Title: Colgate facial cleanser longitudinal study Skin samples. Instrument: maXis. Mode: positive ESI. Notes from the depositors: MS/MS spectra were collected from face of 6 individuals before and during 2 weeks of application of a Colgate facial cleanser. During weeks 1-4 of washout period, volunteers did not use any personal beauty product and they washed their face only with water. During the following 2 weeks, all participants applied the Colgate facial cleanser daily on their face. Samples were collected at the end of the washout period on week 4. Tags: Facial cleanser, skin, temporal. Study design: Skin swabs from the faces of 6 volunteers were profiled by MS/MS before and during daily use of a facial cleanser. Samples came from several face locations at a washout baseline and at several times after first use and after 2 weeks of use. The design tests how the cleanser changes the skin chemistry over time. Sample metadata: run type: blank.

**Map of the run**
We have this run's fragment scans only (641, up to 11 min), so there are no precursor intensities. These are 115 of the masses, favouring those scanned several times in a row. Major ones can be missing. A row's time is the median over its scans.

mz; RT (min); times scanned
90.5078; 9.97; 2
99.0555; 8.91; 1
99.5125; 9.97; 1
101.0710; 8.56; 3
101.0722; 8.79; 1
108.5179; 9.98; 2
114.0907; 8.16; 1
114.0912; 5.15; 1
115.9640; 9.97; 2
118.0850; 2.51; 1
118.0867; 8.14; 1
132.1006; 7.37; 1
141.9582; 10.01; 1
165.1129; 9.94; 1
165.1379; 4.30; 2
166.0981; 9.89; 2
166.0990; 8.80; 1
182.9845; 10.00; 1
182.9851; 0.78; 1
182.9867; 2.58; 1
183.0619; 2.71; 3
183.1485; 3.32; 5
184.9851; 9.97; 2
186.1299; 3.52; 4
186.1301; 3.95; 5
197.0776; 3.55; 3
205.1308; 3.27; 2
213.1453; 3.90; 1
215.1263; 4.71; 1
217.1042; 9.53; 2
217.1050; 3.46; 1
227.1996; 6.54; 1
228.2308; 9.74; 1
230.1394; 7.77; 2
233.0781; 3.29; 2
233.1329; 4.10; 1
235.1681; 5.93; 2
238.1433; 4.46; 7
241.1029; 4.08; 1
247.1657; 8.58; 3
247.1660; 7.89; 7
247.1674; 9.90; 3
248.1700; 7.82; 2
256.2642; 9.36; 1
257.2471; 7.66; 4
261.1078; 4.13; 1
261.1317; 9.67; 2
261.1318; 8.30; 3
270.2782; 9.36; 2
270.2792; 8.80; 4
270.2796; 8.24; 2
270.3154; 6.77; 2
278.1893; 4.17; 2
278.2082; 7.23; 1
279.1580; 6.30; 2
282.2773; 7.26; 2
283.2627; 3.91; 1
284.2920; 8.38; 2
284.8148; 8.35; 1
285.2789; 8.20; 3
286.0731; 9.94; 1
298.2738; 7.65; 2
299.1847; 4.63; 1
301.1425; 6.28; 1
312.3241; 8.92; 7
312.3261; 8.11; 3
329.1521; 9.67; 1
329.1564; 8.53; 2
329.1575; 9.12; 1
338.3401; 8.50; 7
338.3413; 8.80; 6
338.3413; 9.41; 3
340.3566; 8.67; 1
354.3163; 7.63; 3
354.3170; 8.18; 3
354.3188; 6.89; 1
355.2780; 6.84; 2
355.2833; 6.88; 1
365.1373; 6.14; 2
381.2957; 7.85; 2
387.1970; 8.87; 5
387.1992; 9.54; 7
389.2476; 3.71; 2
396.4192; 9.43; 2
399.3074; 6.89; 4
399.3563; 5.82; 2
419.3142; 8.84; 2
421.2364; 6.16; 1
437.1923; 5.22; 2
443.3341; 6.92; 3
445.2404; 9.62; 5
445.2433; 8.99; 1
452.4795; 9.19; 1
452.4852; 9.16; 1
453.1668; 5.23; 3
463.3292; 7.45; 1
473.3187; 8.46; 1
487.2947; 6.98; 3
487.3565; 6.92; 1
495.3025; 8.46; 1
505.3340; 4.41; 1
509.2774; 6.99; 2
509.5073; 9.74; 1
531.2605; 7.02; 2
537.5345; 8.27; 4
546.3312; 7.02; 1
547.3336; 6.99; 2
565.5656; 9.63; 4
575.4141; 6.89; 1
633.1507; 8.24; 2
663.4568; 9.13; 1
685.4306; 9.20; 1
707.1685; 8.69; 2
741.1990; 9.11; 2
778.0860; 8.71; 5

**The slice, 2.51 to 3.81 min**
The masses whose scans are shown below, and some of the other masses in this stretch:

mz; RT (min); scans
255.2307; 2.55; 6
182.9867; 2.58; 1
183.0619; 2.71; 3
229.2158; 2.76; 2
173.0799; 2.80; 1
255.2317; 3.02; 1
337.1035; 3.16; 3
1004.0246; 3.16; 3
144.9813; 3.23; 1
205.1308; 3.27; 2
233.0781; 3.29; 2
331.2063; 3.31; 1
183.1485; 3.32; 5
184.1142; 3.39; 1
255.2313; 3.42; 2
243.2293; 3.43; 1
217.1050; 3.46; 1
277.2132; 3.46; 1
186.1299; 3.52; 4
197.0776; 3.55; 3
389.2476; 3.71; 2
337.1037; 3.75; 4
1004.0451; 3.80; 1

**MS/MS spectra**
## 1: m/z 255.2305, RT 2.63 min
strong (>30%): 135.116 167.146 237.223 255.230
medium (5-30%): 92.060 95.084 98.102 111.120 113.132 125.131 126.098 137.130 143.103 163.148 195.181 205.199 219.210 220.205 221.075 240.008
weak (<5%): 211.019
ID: C16H31O2+; most likely C16H30O2 as [M+H]+. No structure assigned.

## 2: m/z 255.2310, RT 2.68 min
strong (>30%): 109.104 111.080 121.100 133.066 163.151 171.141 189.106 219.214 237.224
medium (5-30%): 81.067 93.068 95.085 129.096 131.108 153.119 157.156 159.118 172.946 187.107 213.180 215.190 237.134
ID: C16H31O2+; most likely C16H30O2 as [M+H]+. No structure assigned. Much of the strong signal is not assigned to this ion.

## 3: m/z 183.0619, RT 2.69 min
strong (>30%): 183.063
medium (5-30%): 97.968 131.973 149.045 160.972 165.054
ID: Reads as inorganic or metal-containing ion. A better scan would help confirm this.

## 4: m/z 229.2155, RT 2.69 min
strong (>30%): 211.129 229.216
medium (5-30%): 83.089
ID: Ion formula probably C14H29O2+. A better scan would help confirm this.

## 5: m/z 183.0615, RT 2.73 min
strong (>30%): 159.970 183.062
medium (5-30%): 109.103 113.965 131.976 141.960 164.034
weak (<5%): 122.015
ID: Reads as inorganic or metal-containing ion. A better scan would help confirm this.

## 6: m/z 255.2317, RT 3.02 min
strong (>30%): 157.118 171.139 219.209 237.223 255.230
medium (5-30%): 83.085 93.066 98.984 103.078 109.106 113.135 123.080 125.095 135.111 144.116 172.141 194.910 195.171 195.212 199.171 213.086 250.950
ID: A weak lead: FA 16:1, C16H30O2, [M+H]+.

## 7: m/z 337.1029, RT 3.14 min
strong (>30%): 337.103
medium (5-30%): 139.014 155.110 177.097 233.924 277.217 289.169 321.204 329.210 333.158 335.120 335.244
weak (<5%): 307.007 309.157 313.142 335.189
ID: Composition C18H18NaO5+; not identified further. Another ion of the same compound would help confirm this.

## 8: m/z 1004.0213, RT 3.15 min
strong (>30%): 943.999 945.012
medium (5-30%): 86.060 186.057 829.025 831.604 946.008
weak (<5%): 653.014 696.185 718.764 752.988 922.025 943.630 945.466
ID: Neutral losses: C2H4O2 to 943.999. Small ions: 86.060 C4H8NO+. Formula: undetermined. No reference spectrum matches.

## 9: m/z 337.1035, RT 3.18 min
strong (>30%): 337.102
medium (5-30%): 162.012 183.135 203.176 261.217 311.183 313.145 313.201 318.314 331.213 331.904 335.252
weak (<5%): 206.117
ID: Ion formula probably C18H18NaO5+. Another ion of the same compound would help confirm this.

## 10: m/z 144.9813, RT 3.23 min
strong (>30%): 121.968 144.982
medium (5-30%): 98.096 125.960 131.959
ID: Ion formula probably C2H7ClO3P+. Much of the strong signal is not assigned to this ion.

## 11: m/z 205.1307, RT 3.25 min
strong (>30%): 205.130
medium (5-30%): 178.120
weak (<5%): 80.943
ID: Ion formula probably C10H18N2NaO+. A better scan would help confirm this.
Fragment ions:
178.120: C9H17NNaO+
205.130: C10H18N2NaO+ (precursor)

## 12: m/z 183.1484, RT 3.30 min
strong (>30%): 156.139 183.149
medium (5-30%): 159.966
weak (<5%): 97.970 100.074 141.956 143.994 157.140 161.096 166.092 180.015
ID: C10H19N2O+; most likely C10H18N2O as [M+H]+. No structure assigned. A better scan would help confirm this.
Fragment ions:
156.139: C9H18NO+
183.149: C10H19N2O+ (precursor)

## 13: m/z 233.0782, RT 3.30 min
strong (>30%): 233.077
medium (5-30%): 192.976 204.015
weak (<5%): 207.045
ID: Composition C11H14NaO4+; not identified further. A better scan would help confirm this.

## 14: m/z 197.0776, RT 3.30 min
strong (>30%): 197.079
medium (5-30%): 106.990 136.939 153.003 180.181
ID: Ion formula probably C8H14NaO4+. A better scan would help confirm this.

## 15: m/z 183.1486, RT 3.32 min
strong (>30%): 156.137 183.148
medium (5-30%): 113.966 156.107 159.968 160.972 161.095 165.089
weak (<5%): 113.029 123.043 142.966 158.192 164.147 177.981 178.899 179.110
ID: C10H19N2O+; most likely C10H18N2O as [M+H]+. No structure assigned. A better scan would help confirm this.
Fragment ions:
156.137: C9H18NO+
183.148: C10H19N2O+ (precursor)

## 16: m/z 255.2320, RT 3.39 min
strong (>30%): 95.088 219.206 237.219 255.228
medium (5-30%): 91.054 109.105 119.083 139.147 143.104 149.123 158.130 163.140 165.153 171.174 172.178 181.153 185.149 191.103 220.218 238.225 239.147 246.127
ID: Small ions: 139.147 C10H19+. Formula: undetermined. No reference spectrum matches.

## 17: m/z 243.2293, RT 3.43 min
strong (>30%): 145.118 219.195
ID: Ion formula probably C15H31O2+. A better scan would help confirm this.

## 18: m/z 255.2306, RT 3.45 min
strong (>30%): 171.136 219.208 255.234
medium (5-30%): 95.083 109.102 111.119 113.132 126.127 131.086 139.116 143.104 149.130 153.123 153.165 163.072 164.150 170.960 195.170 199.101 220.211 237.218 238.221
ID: C16H31O2+; most likely C16H30O2 as [M+H]+. No structure assigned.

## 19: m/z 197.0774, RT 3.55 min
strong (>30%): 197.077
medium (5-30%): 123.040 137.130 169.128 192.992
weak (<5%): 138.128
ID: Composition C8H14NaO4+; not identified further. A better scan would help confirm this.

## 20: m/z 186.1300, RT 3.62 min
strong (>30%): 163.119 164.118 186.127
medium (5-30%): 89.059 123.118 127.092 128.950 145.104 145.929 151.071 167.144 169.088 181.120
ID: Formula: undetermined. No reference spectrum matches.

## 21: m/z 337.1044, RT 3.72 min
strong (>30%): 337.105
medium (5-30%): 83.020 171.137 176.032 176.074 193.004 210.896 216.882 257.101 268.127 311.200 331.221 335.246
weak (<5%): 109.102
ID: Composition C18H18NaO5+; not identified further. Another ion of the same compound would help confirm this. Much of the strong signal is not assigned to this ion.

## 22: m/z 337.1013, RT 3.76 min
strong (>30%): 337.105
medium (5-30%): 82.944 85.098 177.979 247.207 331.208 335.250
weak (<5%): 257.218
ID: Ion formula probably C18H18NaO5+. Another ion of the same compound would help confirm this.

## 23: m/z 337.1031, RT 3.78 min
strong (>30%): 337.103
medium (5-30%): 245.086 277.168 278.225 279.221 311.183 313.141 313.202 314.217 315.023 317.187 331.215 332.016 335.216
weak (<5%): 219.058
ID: Ion formula probably C18H18NaO5+. Another ion of the same compound would help confirm this.

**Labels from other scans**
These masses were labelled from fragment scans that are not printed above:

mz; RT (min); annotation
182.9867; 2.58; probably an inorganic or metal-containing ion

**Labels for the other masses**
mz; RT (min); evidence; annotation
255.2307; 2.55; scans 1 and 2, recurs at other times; probably C16H30O2 [M+H]+ (perhaps background, or a peak's tail)
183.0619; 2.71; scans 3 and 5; probably an inorganic or metal-containing ion
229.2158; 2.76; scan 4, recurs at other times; tentatively C14H29O2+ (perhaps background, or a peak's tail)
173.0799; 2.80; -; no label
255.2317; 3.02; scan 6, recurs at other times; tentatively FA 16:1, C16H30O2 [M+H]+ (perhaps background, or a peak's tail)
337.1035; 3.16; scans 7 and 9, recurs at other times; probably C18H18NaO5+ (perhaps background, or a peak's tail)
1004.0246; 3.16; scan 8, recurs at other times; no label (perhaps background, or a peak's tail)
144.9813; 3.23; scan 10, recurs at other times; tentatively C2H7ClO3P+ (the spectrum may be mixed) (perhaps background, or a peak's tail)
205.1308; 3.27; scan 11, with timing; probably [M+Na]+ of the molecule that gives 183.1485 (C10H18N2O)
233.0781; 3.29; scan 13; probably C11H14NaO4+
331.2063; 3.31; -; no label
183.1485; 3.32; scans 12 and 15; probably C10H18N2O [M+H]+
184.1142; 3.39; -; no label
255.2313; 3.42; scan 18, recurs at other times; probably C16H30O2 [M+H]+ (perhaps background, or a peak's tail)
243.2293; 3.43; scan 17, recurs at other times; tentatively C15H31O2+ (perhaps background, or a peak's tail)
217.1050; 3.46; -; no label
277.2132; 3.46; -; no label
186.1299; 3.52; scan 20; no label
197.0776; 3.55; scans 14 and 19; tentatively C8H14NaO4+
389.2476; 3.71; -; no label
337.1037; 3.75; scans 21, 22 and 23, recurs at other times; probably C18H18NaO5+ (the spectrum may be mixed) (perhaps background, or a peak's tail)
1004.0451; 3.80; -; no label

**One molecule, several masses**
- At 3.32 min, 2 masses probably come from one molecule, C10H18N2O: 183.1485 [M+H]+ and 205.1308 [M+Na]+.